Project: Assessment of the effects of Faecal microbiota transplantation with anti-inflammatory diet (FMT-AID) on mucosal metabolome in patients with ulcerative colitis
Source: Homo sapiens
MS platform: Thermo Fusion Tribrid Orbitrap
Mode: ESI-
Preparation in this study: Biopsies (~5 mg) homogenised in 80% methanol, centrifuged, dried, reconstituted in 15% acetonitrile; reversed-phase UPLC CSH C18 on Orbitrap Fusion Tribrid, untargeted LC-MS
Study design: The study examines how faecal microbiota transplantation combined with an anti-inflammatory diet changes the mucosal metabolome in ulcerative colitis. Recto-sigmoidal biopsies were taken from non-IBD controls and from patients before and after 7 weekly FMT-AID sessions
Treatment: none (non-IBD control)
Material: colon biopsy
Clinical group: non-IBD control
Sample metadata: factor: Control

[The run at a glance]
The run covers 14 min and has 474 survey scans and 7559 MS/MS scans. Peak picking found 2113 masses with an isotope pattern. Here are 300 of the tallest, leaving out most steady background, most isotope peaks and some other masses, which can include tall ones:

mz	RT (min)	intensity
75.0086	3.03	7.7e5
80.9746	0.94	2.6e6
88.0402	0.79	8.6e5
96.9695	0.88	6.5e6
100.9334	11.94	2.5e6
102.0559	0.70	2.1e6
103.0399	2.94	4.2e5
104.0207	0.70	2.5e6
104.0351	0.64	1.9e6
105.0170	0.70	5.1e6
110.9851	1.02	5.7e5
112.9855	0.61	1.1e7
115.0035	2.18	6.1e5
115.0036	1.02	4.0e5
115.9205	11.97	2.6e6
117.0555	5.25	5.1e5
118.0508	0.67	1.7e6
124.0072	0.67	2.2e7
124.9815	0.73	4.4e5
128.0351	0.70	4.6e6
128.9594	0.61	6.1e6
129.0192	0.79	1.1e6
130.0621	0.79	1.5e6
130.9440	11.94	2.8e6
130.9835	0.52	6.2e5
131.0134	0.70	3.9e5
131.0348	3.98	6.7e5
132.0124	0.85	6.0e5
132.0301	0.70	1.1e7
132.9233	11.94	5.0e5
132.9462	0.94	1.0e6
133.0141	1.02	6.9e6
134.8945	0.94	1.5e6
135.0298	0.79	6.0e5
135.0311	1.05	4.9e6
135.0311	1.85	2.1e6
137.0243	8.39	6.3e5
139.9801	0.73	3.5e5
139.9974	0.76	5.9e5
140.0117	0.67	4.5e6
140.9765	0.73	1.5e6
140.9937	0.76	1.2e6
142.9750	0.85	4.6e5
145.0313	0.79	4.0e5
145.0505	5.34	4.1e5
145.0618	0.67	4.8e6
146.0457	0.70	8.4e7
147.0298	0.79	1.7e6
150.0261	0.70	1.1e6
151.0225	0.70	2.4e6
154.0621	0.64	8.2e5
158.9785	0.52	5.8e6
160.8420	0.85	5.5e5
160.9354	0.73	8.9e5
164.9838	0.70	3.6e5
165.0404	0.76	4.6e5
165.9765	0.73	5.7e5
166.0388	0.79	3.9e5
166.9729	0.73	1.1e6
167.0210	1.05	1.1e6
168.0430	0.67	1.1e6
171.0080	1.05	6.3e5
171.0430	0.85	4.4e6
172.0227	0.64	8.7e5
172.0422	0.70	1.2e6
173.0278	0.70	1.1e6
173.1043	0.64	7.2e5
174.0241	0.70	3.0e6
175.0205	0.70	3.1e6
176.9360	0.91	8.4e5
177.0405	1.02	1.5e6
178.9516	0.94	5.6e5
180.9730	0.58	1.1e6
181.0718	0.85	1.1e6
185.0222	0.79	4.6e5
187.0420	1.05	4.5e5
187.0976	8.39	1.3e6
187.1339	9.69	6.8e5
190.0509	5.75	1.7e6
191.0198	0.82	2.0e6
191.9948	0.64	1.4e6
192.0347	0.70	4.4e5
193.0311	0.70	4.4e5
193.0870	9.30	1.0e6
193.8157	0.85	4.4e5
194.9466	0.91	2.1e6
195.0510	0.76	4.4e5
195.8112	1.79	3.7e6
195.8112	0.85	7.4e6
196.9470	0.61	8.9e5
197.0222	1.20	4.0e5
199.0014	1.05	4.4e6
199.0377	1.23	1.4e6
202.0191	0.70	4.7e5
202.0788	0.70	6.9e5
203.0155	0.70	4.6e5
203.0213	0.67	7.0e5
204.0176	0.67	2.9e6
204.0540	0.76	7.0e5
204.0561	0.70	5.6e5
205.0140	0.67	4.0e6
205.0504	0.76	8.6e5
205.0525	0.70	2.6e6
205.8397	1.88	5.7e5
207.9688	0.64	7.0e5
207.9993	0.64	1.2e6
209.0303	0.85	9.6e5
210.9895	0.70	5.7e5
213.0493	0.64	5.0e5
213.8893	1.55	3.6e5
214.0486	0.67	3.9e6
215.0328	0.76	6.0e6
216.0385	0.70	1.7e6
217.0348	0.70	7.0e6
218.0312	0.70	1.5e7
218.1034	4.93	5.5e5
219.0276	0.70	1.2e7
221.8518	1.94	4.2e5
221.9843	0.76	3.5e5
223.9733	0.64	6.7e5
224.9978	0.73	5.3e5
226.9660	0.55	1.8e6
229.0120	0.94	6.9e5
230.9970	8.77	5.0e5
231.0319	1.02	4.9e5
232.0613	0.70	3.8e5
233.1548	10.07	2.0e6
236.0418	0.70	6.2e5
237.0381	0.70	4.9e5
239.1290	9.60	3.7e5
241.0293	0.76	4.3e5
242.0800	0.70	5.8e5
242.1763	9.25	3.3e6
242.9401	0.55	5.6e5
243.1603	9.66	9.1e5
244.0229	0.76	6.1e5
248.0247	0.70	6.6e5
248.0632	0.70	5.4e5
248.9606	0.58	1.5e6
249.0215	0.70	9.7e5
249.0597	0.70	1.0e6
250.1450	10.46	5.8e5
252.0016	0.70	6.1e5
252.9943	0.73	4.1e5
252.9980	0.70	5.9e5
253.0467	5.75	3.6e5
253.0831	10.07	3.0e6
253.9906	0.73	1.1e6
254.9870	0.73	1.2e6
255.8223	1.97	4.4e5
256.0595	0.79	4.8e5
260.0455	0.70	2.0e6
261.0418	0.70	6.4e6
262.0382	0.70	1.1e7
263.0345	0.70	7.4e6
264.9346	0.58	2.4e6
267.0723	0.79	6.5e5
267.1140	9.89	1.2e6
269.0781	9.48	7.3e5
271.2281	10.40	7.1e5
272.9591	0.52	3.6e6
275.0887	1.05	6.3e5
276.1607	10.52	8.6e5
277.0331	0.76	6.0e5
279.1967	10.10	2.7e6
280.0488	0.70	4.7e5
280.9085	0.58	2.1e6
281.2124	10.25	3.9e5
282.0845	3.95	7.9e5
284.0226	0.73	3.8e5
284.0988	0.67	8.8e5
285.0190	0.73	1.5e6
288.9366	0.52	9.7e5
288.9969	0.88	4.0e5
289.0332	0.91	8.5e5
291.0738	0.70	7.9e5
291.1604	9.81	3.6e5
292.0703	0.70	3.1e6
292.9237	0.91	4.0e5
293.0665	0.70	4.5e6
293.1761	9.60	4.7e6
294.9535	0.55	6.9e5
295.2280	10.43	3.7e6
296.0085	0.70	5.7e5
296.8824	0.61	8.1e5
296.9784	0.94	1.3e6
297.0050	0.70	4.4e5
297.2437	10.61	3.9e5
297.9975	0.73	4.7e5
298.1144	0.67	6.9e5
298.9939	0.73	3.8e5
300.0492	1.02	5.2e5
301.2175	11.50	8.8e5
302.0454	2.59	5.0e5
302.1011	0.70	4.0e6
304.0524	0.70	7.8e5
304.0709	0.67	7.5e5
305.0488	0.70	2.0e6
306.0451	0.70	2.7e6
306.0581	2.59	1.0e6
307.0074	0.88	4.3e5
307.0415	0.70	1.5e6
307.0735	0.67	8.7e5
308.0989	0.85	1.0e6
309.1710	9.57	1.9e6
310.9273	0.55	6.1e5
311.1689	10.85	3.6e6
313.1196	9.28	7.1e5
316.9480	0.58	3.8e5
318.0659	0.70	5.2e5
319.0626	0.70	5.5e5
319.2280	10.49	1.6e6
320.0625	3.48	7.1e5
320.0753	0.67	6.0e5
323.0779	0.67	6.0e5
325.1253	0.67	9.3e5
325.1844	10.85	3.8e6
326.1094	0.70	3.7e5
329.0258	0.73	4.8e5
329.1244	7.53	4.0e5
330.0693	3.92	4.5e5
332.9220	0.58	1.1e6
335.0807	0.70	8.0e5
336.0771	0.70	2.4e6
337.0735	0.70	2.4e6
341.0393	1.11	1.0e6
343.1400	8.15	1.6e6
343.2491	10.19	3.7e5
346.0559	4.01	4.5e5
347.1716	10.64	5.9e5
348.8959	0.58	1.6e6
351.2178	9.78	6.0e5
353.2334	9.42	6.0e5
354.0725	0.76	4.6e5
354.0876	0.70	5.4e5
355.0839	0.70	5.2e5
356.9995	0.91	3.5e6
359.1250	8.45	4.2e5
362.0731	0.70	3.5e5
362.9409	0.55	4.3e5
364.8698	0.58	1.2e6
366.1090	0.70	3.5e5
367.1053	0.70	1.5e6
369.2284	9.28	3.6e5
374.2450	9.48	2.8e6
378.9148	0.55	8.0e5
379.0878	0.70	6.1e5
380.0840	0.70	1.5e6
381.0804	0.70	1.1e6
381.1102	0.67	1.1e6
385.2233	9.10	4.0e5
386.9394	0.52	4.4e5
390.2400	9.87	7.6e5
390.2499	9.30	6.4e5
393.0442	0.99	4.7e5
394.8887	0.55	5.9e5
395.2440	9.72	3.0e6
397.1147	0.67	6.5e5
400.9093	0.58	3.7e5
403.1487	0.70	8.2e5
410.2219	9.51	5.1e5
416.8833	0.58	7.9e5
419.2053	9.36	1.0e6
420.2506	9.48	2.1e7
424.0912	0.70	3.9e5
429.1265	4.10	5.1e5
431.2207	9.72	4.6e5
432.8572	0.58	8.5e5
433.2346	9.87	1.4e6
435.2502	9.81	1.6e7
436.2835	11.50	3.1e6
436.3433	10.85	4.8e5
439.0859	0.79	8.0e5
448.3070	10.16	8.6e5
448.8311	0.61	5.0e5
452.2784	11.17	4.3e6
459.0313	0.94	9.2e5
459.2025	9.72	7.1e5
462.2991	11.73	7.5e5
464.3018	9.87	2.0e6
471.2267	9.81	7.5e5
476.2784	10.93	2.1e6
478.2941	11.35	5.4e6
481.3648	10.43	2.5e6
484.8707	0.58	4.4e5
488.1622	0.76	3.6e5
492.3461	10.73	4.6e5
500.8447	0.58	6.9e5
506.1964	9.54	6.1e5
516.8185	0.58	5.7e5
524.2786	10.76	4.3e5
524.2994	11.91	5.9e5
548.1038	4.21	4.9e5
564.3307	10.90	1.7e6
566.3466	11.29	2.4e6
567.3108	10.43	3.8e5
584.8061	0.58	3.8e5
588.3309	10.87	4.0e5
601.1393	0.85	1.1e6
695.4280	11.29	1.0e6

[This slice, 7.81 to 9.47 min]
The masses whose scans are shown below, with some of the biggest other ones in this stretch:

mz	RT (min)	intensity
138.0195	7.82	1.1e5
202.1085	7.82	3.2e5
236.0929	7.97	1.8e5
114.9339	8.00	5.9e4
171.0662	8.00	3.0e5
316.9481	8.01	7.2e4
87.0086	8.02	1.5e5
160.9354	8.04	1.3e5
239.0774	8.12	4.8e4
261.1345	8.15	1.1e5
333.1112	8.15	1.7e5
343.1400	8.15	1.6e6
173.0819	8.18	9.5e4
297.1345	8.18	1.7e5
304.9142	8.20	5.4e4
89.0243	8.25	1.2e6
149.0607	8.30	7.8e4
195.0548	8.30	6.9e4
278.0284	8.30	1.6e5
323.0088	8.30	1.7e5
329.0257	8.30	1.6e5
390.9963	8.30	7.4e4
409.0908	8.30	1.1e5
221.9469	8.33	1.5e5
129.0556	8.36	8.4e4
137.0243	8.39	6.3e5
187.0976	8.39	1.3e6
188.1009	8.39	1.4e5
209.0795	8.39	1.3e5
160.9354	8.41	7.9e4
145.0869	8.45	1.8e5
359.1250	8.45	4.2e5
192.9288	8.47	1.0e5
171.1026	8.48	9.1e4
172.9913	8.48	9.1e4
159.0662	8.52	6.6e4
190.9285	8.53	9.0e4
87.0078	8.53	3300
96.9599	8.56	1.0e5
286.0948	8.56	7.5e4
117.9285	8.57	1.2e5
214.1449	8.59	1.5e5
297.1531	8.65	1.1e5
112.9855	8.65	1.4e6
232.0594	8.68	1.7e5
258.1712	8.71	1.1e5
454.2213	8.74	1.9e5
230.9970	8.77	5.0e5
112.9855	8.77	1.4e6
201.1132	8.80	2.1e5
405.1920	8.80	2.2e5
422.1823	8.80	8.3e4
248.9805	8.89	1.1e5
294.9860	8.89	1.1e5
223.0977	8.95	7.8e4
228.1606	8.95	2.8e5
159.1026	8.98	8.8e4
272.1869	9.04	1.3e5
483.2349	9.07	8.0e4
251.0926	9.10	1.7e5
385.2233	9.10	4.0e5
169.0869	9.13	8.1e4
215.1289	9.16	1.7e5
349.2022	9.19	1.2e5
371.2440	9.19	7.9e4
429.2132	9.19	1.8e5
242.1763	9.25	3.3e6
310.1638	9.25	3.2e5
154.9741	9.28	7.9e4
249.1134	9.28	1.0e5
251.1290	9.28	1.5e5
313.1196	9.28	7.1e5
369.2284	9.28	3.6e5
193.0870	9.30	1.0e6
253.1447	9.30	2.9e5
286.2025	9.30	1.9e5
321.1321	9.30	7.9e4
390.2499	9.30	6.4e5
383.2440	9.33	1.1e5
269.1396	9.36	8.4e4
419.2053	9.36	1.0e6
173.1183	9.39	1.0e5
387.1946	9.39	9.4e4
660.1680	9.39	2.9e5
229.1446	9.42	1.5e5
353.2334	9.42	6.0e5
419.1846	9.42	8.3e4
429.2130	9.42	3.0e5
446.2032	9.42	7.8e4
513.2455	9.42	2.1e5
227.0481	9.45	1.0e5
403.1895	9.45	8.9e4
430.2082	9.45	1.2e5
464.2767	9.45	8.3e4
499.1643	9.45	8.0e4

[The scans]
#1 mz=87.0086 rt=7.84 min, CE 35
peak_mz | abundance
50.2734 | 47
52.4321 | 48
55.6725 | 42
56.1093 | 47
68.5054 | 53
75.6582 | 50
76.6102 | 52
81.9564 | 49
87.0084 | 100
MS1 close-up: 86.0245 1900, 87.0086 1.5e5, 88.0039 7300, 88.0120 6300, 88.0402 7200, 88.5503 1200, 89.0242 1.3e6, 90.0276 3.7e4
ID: Best ion formula, uncertain: C3H3O3-. A better scan would help confirm this. Much of the strong signal is not assigned to this ion.

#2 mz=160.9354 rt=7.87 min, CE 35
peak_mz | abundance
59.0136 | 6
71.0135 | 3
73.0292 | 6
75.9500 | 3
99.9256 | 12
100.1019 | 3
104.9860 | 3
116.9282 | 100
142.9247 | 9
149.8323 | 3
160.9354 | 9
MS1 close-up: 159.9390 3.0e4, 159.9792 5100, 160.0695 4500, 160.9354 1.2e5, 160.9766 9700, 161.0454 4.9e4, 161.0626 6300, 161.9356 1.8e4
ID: Likely inorganic or metal-containing ion. Confidence 0.80.

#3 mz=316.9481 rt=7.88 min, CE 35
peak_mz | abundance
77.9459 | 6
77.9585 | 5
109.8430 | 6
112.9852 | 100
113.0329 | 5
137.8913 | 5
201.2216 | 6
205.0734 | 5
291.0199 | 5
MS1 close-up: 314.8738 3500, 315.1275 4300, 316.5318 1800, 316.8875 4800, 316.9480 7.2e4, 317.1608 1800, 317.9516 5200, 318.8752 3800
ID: Likely inorganic or metal-containing ion. Confidence 0.65.

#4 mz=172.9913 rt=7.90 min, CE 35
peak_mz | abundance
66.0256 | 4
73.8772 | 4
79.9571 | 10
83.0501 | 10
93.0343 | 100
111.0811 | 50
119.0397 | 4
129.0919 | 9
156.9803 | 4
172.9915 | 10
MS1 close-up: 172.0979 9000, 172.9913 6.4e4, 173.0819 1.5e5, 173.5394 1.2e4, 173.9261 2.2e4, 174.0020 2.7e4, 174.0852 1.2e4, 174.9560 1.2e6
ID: Likely Phenylsulfate, O=S(=O)(O)Oc1ccccc1 (C6H6O4S, [M-H]-). Confidence 0.87. The spectrum may be mixed.
Peaks:
- 93.0343 C6H5O- (loss of SO3)
- 172.9915 C6H5O4S- (precursor)
Possible structures for C6H6O4S [M-H]- (probability):
- Phenylsulfate, O=S(=O)(O)Oc1ccccc1: 87%
- none of these: 13%

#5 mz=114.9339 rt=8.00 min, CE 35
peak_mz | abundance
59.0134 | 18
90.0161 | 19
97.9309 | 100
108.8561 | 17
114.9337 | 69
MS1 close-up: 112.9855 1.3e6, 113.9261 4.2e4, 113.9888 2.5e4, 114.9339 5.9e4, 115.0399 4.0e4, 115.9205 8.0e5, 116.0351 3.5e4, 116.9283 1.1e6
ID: Likely inorganic or metal-containing ion. Confidence 0.65.

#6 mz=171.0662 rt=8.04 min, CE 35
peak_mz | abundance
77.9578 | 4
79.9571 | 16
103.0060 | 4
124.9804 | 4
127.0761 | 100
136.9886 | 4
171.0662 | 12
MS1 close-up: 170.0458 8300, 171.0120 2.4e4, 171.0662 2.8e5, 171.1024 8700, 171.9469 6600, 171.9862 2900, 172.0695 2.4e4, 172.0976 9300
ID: Ion C8H11O4-, likely [M-H]- of C8H12O4; structure open. Confidence 0.97.
Peaks:
- 127.0761 C7H11O2- (loss of CO2)
- 171.0662 C8H11O4- (precursor)
Possible structures for C8H12O4 [M-H]- (probability):
- 1,4-Cyclohexanedicarboxylic acid, O=C(O)C1CCC(C(=O)O)CC1: 10%
- none of these: 90%

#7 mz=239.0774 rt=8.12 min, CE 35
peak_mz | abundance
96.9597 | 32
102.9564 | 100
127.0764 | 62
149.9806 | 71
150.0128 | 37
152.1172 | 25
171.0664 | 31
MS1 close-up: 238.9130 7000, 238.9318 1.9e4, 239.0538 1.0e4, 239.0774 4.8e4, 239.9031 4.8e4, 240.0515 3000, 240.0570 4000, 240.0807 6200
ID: Best ion formula, uncertain: C8H15O8-. A better scan would help confirm this. Much of the strong signal is not assigned to this ion.

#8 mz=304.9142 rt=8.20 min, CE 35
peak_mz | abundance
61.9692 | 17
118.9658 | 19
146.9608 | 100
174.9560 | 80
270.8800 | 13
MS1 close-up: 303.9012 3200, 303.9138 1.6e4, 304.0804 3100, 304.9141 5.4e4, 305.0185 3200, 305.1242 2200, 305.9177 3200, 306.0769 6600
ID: Likely inorganic or metal-containing ion. Confidence 0.65.

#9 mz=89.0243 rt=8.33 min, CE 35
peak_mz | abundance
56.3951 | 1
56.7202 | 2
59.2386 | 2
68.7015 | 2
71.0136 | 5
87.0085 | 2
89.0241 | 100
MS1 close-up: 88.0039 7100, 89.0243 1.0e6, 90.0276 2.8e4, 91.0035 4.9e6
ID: Composition C3H5O3-; not identified further. A better scan would help confirm this.

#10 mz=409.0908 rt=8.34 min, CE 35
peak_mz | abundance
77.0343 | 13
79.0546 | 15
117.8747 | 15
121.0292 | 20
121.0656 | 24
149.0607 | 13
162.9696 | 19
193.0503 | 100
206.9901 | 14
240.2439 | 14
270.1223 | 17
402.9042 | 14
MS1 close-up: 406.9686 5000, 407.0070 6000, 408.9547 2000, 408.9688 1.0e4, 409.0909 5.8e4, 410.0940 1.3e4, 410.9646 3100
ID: Ion C20H18NaO8-, likely [M+Na-2H]- of C20H20O8; structure open. This ion alone may not settle the call. Confidence 0.85.
Peaks:
- 79.0546 C6H7-
- 121.0292 C7H5O2-
- 121.0656 C8H9O-
- 149.0607 C9H9O2-
- 193.0503 C10H9O4-
- 206.9901 C7H4NaO6-

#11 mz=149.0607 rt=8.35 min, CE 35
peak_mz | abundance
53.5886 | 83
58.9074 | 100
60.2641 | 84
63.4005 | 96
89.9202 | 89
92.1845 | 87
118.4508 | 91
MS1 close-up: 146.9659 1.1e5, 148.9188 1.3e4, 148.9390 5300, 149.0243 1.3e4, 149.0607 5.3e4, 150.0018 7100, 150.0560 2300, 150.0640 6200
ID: Elutes with scan 10, which has this ion among its fragments, so it may be a piece broken off in the ion source. Without that clue: Composition C9H9O2-; not identified further. A better scan would help confirm this. Much of the strong signal is not assigned to this ion.

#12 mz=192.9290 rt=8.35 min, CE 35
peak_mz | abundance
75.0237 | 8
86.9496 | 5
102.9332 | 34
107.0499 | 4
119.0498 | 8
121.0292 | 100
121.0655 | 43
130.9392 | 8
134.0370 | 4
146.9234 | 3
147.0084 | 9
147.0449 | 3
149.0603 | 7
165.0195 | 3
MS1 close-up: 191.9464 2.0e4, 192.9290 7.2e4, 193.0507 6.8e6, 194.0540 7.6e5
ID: Likely inorganic or metal-containing ion. A better scan would help confirm this. Confidence 0.78. The spectrum may be mixed.

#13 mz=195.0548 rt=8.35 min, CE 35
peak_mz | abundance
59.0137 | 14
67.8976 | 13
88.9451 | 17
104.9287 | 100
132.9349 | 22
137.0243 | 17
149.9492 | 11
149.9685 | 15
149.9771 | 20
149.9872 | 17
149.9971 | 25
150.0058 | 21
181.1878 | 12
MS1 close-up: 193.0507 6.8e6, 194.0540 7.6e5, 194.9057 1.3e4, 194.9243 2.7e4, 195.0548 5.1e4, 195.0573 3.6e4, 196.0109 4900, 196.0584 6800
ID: Unassigned. The spectrum may be mixed.

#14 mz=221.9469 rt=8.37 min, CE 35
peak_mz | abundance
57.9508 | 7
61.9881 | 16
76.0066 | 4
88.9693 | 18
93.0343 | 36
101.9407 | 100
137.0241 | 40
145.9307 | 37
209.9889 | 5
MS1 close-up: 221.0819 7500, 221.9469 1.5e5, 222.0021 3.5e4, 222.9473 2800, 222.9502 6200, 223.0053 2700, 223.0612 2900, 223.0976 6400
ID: Likely metal adduct ion. Confidence 0.56.

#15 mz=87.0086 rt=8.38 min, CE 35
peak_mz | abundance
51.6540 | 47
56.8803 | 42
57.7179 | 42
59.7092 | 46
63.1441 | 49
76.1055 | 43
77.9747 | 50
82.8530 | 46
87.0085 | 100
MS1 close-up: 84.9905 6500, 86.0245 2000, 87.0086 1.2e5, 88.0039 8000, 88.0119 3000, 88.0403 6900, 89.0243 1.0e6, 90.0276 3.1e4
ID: Composition C3H3O3-; not identified further. May be an in-source fragment. Much of the strong signal is not assigned to this ion.

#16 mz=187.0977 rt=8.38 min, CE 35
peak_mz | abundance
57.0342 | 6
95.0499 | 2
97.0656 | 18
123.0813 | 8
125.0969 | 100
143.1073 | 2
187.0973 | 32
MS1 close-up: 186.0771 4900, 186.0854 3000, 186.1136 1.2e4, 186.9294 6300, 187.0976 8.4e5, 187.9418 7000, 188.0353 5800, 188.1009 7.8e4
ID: C9H16O4, seen as [M-H]-. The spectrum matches Azelaic acid, O=C(O)CCCCCCCC(=O)O (MSI level 2). Lipid shorthand: FA 9:1;O2.
Peaks:
- 57.0342 C3H5O-
- 95.0499 C6H7O- (loss of C3H8O3)
- 97.0656 C6H9O- (loss of C3H6O3)
- 123.0813 C8H11O- (loss of CH2O2 + H2O)
- 125.0969 C8H13O- (loss of CH2O3)
- 143.1073 C8H15O2- (loss of CO2)
- 187.0973 C9H15O4- (precursor)

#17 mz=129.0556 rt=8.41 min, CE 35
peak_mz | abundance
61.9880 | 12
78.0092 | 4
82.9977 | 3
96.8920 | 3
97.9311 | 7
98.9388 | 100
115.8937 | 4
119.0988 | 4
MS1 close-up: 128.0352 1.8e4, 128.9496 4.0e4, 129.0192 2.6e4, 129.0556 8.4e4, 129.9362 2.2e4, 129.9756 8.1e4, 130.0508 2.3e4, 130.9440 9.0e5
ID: Best ion formula, uncertain: C6H9O3-. A better scan would help confirm this. Much of the strong signal is not assigned to this ion.

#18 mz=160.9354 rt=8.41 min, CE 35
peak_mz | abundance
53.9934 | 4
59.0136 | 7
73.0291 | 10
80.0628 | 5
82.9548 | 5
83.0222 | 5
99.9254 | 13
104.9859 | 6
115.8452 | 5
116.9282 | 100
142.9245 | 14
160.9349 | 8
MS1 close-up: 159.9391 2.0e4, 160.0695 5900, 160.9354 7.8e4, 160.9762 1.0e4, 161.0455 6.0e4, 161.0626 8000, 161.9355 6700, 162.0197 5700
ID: Likely inorganic or metal-containing ion. Confidence 0.80. The spectrum may be mixed.

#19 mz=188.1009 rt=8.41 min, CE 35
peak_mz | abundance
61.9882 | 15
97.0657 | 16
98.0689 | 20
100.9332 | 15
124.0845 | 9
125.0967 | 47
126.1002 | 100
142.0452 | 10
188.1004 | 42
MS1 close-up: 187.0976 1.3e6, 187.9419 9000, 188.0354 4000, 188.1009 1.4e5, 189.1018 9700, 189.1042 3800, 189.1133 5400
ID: Composition C9H15O4-; not identified further. What was isolated is the M+1 isotope of that ion.

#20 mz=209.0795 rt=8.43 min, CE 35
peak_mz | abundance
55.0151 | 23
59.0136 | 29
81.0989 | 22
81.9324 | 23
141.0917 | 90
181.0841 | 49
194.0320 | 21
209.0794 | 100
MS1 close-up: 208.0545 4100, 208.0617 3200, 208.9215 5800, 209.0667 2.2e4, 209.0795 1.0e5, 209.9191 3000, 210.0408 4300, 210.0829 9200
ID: Appears at about the same time as scan 16, and the two masses fit one molecule, C9H16O4, as [M-H]- there and [M+Na-2H]- here. The ion is then C9H14NaO4-.
Peaks:
- 59.0136 C2H3O2-
- 141.0917 C8H13O2- (loss of CHNaO2)
- 181.0841 C8H14NaO3- (loss of CO)
- 209.0794 C9H14NaO4- (precursor)

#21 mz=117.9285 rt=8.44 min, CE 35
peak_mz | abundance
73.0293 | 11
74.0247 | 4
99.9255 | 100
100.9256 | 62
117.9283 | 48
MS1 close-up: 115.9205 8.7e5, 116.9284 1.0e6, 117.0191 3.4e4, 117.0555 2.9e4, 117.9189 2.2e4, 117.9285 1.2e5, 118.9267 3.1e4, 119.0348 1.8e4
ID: Likely inorganic or metal-containing ion. Confidence 0.80.

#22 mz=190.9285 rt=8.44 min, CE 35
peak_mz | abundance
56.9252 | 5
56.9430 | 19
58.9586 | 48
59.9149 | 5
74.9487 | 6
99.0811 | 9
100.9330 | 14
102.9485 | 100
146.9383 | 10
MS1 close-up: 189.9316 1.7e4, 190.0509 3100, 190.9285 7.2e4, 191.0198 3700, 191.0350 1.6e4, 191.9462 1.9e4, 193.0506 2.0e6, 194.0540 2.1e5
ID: Likely inorganic or metal-containing ion. Confidence 0.80.

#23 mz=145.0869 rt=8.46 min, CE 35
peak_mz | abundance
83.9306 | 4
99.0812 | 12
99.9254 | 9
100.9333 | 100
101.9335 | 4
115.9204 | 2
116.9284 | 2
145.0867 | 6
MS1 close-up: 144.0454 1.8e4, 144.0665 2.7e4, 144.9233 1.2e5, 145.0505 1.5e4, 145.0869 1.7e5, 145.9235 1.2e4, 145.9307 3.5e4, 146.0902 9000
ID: Precursor loses CH2O2 to 99.0812.

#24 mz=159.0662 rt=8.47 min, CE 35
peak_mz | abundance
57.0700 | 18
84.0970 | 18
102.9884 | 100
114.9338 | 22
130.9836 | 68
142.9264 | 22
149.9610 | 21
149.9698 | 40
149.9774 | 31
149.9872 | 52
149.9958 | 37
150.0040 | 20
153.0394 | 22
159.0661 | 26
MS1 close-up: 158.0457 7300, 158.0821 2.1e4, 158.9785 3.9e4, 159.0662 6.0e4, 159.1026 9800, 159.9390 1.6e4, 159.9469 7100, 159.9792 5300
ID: Best ion formula, uncertain: C7H11O4-. A better scan would help confirm this. Much of the strong signal is not assigned to this ion.

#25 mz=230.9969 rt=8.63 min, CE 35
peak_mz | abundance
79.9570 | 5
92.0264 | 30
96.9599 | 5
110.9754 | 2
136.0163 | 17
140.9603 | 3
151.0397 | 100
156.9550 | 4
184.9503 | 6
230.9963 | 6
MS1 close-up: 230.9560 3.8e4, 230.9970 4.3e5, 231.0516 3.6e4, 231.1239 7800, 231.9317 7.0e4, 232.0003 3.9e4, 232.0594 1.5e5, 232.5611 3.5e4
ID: Ion C8H7O6S-, likely [M-H]- of C8H8O6S; structure open. Confidence 0.99.
Peaks:
- 92.0264 C6H4O-•
- 96.9599 HO4S-
- 136.0163 C7H4O3-•
- 151.0397 C8H7O3- (loss of SO3)
- 230.9963 C8H7O6S- (precursor)
Possible structures for C8H8O6S [M-H]- (probability):
- methyl-4-hydroxybenzoate O-sulfate, COC(=O)c1ccc(OS(=O)(=O)O)cc1: 27%
- Vanillin-4-sulfate, COc1cc(C=O)ccc1OS(=O)(=O)O: 4%
- COC(=O)c1cccc(OS(=O)(=O)O)c1 (in silico): 4%
- none of these: 65%

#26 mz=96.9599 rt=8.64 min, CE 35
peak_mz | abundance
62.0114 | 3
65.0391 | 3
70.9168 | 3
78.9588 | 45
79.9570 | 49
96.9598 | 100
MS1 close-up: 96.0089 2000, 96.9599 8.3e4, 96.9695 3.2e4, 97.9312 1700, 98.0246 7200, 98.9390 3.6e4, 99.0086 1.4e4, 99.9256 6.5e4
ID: Composition HO4S-; not identified further. May be an in-source fragment. Confidence 0.96.

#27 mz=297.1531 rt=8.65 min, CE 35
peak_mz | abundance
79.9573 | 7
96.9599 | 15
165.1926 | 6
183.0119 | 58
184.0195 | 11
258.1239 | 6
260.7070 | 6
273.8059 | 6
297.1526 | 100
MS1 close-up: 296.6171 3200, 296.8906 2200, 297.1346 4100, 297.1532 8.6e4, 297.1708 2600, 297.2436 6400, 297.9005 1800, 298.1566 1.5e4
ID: Ion C16H25O3S-, likely [M-H]- of C16H26O3S; structure open. Confidence 0.94.
Peaks:
- 183.0119 C8H7O3S-
- 184.0195 C8H8O3S-•
- 297.1526 C16H25O3S- (precursor)
Possible structures for C16H26O3S [M-H]- (probability):
- 4-decan-3-ylbenzenesulfonic acid, CCCCCCCC(CC)c1ccc(S(=O)(=O)O)cc1: 18%
- 4-decan-2-ylbenzenesulfonic acid, CCCCCCCCC(C)c1ccc(S(=O)(=O)O)cc1: 7%
- 4-decylbenzenesulfonic acid, CCCCCCCCCCc1ccc(S(=O)(=O)O)cc1: 5%
- 4-decan-5-ylbenzenesulfonic acid, CCCCCC(CCCC)c1ccc(S(=O)(=O)O)cc1: 4%
- C10-LAS, CCCCCCC(CCC)c1ccc(S(=O)(=O)O)cc1: 4%
- none of these: 62%

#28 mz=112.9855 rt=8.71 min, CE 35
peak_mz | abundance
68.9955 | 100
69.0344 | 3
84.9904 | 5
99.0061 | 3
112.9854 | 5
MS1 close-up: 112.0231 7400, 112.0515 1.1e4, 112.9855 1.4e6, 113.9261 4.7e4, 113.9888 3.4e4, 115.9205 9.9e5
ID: Composition C2F3O2-; not identified further. Confidence 0.97.
Peaks:
- 68.9955 CF3- (loss of CO2)
- 84.9904 CF3O- (loss of CO)
- 112.9854 C2F3O2- (precursor)

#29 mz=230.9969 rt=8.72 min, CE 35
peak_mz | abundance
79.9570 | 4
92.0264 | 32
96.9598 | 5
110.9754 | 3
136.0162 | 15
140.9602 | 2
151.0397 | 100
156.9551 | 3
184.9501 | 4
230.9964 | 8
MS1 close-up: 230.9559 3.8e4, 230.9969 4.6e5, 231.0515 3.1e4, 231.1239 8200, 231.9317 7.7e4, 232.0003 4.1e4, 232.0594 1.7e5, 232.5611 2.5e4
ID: Ion C8H7O6S-, likely [M-H]- of C8H8O6S; structure open. Confidence 0.99.
Peaks:
- 92.0264 C6H4O-•
- 96.9598 HO4S-
- 136.0162 C7H4O3-•
- 151.0397 C8H7O3- (loss of SO3)
- 230.9964 C8H7O6S- (precursor)
Possible structures for C8H8O6S [M-H]- (probability):
- methyl-4-hydroxybenzoate O-sulfate, COC(=O)c1ccc(OS(=O)(=O)O)cc1: 27%
- Vanillin-4-sulfate, COc1cc(C=O)ccc1OS(=O)(=O)O: 4%
- COC(=O)c1cccc(OS(=O)(=O)O)c1 (in silico): 4%
- none of these: 65%

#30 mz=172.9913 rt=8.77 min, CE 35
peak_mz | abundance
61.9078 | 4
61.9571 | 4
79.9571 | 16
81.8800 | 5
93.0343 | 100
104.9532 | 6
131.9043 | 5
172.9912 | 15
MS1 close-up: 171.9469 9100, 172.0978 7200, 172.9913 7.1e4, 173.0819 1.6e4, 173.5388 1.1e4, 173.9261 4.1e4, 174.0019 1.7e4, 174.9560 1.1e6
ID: Ion C6H5O4S-, likely [M-H]- of C6H6O4S; structure open. Confidence 0.91.
Peaks:
- 93.0343 C6H5O- (loss of SO3)
- 172.9912 C6H5O4S- (precursor)
Possible structures for C6H6O4S [M-H]- (probability):
- O-phenolsulfonic acid, O=S(=O)(O)c1ccccc1O: 16%
- Phenylsulfate, O=S(=O)(O)Oc1ccccc1: 10%
- Phenolsulfonic acid, O=S(=O)(O)c1ccc(O)cc1: 7%
- m-Phenolsulfonic acid, O=S(=O)(O)c1cccc(O)c1: 6%
- none of these: 61%

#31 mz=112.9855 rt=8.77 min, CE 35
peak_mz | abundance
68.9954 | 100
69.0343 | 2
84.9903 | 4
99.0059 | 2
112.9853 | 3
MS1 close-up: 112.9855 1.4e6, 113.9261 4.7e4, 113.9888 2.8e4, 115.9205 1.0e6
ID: Composition C2F3O2-; not identified further. Confidence 0.97. Class: Carboxylic acids and derivatives.
Peaks:
- 68.9954 CF3- (loss of CO2)
- 84.9903 CF3O- (loss of CO)
- 112.9853 C2F3O2- (precursor)

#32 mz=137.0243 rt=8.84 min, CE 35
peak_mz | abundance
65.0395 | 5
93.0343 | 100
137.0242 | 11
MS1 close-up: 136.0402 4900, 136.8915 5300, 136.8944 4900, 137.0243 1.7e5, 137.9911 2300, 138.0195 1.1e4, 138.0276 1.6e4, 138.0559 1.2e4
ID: Ion C7H5O3-, likely [M-H]- of C7H6O3; structure open. Confidence 0.98.
Peaks:
- 65.0395 C5H5- (loss of C2O3)
- 93.0343 C6H5O- (loss of CO2)
- 137.0242 C7H5O3- (precursor)
Possible structures for C7H6O3 [M-H]- (probability):
- Salicylic acid, O=C(O)c1ccccc1O: 41%
- 4-Hydroxybenzoic acid, O=C(O)c1ccc(O)cc1: 11%
- 3-(furan-3-yl)prop-2-enoic acid, O=C(O)C=Cc1ccoc1: 4%
- none of these: 44%

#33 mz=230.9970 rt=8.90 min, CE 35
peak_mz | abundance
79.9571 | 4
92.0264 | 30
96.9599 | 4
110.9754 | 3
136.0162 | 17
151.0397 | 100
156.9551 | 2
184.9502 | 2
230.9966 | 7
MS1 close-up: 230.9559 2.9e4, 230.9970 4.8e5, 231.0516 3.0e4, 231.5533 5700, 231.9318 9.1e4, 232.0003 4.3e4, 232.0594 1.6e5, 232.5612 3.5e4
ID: Ion C8H7O6S-, likely [M-H]- of C8H8O6S; structure open. Confidence 0.99.
Peaks:
- 92.0264 C6H4O-•
- 96.9599 HO4S-
- 136.0162 C7H4O3-•
- 151.0397 C8H7O3- (loss of SO3)
- 230.9966 C8H7O6S- (precursor)
Possible structures for C8H8O6S [M-H]- (probability):
- methyl-4-hydroxybenzoate O-sulfate, COC(=O)c1ccc(OS(=O)(=O)O)cc1: 27%
- Vanillin-4-sulfate, COc1cc(C=O)ccc1OS(=O)(=O)O: 4%
- COC(=O)c1cccc(OS(=O)(=O)O)c1 (in silico): 4%
- none of these: 65%

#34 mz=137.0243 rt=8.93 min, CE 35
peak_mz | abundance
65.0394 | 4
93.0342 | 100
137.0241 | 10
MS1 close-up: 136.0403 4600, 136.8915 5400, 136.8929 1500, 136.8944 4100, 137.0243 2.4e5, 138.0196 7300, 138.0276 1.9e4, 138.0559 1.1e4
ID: Ion C7H5O3-, likely [M-H]- of C7H6O3; structure open. Confidence 0.99.
Peaks:
- 65.0394 C5H5- (loss of C2O3)
- 93.0342 C6H5O- (loss of CO2)
- 137.0241 C7H5O3- (precursor)
Possible structures for C7H6O3 [M-H]- (probability):
- Salicylic acid, O=C(O)c1ccccc1O: 26%
- 4-Hydroxybenzoic acid, O=C(O)c1ccc(O)cc1: 8%
- none of these: 66%

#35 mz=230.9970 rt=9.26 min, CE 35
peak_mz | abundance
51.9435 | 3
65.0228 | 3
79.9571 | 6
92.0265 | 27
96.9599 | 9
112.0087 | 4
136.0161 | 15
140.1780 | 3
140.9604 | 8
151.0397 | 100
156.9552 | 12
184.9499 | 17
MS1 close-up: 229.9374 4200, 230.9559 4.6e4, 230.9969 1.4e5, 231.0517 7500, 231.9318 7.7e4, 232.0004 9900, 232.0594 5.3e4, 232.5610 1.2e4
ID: Ion C8H7O6S-, likely [M-H]- of C8H8O6S; structure open. Confidence 0.99.
Peaks:
- 92.0265 C6H4O-•
- 96.9599 HO4S-
- 136.0161 C7H4O3-•
- 151.0397 C8H7O3- (loss of SO3)
Possible structures for C8H8O6S [M-H]- (probability):
- methyl-4-hydroxybenzoate O-sulfate, COC(=O)c1ccc(OS(=O)(=O)O)cc1: 27%
- Vanillin-4-sulfate, COc1cc(C=O)ccc1OS(=O)(=O)O: 4%
- COC(=O)c1cccc(OS(=O)(=O)O)c1 (in silico): 4%
- none of these: 65%

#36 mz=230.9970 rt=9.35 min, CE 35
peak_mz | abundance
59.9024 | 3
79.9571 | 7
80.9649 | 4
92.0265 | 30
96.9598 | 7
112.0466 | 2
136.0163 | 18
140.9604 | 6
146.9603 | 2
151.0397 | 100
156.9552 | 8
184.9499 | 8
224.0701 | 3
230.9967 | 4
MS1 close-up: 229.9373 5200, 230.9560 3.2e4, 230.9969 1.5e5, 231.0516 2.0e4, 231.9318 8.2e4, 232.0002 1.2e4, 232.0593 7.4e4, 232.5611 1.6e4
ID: Ion C8H7O6S-, likely [M-H]- of C8H8O6S; structure open. Confidence 0.99.
Peaks:
- 80.9649 HO3S-
- 92.0265 C6H4O-•
- 96.9598 HO4S-
- 136.0163 C7H4O3-•
- 151.0397 C8H7O3- (loss of SO3)
- 230.9967 C8H7O6S- (precursor)
Possible structures for C8H8O6S [M-H]- (probability):
- methyl-4-hydroxybenzoate O-sulfate, COC(=O)c1ccc(OS(=O)(=O)O)cc1: 27%
- Vanillin-4-sulfate, COc1cc(C=O)ccc1OS(=O)(=O)O: 4%
- COC(=O)c1cccc(OS(=O)(=O)O)c1 (in silico): 4%
- none of these: 65%

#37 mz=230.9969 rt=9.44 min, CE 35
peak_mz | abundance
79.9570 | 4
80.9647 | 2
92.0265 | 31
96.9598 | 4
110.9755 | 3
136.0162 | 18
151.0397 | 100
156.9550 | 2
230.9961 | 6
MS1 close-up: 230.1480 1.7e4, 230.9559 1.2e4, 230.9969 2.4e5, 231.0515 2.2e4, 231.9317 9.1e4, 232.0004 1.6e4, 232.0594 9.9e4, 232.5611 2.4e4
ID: Ion C8H7O6S-, likely [M-H]- of C8H8O6S; structure open. Confidence 0.99.
Peaks:
- 92.0265 C6H4O-•
- 136.0162 C7H4O3-•
- 151.0397 C8H7O3- (loss of SO3)
- 230.9961 C8H7O6S- (precursor)
Possible structures for C8H8O6S [M-H]- (probability):
- methyl-4-hydroxybenzoate O-sulfate, COC(=O)c1ccc(OS(=O)(=O)O)cc1: 49%
- Vanillin-4-sulfate, COc1cc(C=O)ccc1OS(=O)(=O)O: 4%
- COC(=O)c1cccc(OS(=O)(=O)O)c1 (in silico): 3%
- none of these: 44%

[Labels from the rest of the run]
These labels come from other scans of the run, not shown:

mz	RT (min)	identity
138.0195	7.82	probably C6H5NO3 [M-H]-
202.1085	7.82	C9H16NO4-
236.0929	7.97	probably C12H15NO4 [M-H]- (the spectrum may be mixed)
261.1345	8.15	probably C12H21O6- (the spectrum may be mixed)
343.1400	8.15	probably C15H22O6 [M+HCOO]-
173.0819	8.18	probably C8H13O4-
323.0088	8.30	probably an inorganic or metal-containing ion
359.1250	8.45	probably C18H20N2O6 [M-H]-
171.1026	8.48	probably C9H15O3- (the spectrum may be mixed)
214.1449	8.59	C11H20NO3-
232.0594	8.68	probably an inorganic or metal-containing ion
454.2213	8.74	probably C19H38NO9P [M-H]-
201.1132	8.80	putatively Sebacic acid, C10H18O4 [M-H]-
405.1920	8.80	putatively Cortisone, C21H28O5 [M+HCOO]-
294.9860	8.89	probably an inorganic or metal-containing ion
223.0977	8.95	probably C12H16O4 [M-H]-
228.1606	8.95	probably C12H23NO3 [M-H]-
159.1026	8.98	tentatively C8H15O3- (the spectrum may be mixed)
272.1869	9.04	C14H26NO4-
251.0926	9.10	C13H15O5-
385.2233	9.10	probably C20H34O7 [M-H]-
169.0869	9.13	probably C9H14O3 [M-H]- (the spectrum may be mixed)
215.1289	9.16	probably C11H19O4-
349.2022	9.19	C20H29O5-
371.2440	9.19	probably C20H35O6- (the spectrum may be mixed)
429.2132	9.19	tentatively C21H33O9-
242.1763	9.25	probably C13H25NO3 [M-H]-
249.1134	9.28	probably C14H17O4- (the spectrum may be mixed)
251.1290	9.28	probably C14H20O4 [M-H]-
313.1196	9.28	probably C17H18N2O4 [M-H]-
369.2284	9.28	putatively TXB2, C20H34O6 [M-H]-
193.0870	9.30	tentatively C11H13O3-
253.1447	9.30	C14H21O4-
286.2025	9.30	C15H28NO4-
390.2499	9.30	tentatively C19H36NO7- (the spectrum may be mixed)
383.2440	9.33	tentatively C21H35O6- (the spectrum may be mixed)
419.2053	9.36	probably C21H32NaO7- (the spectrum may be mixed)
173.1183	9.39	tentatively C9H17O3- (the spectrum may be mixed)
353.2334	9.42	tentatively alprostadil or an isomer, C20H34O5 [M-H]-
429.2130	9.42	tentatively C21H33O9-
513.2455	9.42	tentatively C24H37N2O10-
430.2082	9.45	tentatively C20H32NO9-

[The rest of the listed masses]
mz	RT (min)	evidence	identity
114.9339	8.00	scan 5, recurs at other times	probably an inorganic or metal-containing ion (perhaps background, or a peak's tail)
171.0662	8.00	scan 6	probably C8H12O4 [M-H]-
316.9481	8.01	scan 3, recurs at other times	probably an inorganic or metal-containing ion (perhaps background, or a peak's tail)
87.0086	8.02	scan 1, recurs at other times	tentatively C3H3O3- (the spectrum may be mixed) (perhaps background, or a peak's tail)
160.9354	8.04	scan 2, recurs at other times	probably an inorganic or metal-containing ion (perhaps background, or a peak's tail)
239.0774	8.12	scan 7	tentatively C8H15O8- (the spectrum may be mixed)
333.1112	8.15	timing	probably [M+Cl]- of the molecule that gives 343.1400 (C15H22O6)
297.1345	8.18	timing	probably [M-H]- of the molecule that gives 343.1400 (C15H22O6)
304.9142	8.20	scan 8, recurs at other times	probably an inorganic or metal-containing ion (perhaps background, or a peak's tail)
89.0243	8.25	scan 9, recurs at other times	probably C3H5O3- (perhaps background, or a peak's tail)
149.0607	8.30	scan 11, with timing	C9H9O2-, probably an in-source fragment of the molecule that gives 409.0908 (C20H20O8)
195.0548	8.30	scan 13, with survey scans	probably an isotope peak of 193.0507
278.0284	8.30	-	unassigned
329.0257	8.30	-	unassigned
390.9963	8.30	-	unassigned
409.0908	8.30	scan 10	probably C20H20O8 [M+Na-2H]-
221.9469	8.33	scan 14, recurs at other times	probably a metal adduct ion (perhaps background, or a peak's tail)
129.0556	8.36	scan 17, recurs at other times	tentatively C6H9O3- (the spectrum may be mixed) (perhaps background, or a peak's tail)
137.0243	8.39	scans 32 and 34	probably C7H6O3 [M-H]-
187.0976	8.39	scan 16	putatively Azelaic acid, C9H16O4 [M-H]-
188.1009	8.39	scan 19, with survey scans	probably an isotope peak of 187.0976
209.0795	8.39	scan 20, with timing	probably [M+Na-2H]- of the molecule that gives 187.0976 (putatively Azelaic acid)
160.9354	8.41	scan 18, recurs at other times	probably an inorganic or metal-containing ion (perhaps background, or a peak's tail)
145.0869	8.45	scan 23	unassigned
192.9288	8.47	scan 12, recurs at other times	probably an inorganic or metal-containing ion (perhaps background, or a peak's tail)
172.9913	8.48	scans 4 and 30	likely Phenylsulfate, C6H6O4S [M-H]- (the spectrum may be mixed)
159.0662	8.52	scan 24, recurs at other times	tentatively C7H11O4- (the spectrum may be mixed) (perhaps background, or a peak's tail)
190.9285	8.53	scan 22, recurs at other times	probably an inorganic or metal-containing ion (perhaps background, or a peak's tail)
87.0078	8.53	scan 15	probably C3H3O3- (the spectrum may be mixed)
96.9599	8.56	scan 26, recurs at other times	probably HO4S- (perhaps background, or a peak's tail)
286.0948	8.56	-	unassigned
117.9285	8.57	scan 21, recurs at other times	probably an inorganic or metal-containing ion (perhaps background, or a peak's tail)
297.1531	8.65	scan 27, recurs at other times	probably C16H26O3S [M-H]- (perhaps background, or a peak's tail)
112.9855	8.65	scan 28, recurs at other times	C2F3O2- (perhaps background, or a peak's tail)
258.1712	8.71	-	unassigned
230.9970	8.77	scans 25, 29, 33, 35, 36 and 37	probably C8H8O6S [M-H]-
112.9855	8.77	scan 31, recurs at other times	C2F3O2- (perhaps background, or a peak's tail)
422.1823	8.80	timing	probably [M+NO3]- of the molecule that gives 405.1920 (putatively Cortisone)
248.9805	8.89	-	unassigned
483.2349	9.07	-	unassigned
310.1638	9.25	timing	probably [M-H+HCOONa]- of the molecule that gives 242.1763 (C13H25NO3)
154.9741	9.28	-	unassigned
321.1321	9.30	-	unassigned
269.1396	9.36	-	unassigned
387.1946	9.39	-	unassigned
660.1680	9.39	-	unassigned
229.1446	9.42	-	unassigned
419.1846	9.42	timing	probably [M+Cl]- of the molecule that gives 429.2130 (tentatively C20H32O7)
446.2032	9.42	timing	probably [M+NO3]- of the molecule that gives 429.2130 (tentatively C20H32O7)
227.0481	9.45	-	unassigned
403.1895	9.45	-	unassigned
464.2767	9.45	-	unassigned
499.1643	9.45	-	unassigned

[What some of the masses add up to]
- At 8.15 min, 3 masses probably come from one molecule, C15H22O6: 343.1400 [M+HCOO]-, 297.1345 [M-H]- and 333.1112 [M+Cl]-.
- At 8.30 min, 2 masses probably come from one molecule, C20H20O8: 409.0908 [M+Na-2H]- and 149.0607 fragment.
- At 8.39 min, 2 masses probably come from one molecule, putatively Azelaic acid (C9H16O4): 187.0976 [M-H]- and 209.0795 [M+Na-2H]-.
- At 8.80 min, 2 masses probably come from one molecule, putatively Cortisone (C21H28O5): 405.1920 [M+HCOO]- and 422.1823 [M+NO3]-.
- At 9.25 min, 2 masses probably come from one molecule, C13H25NO3: 242.1763 [M-H]- and 310.1638 [M-H+HCOONa]-.
- At 9.42 min, 3 masses probably come from one molecule, C20H32O7: 429.2130 [M+HCOO]-, 419.1846 [M+Cl]- and 446.2032 [M+NO3]-.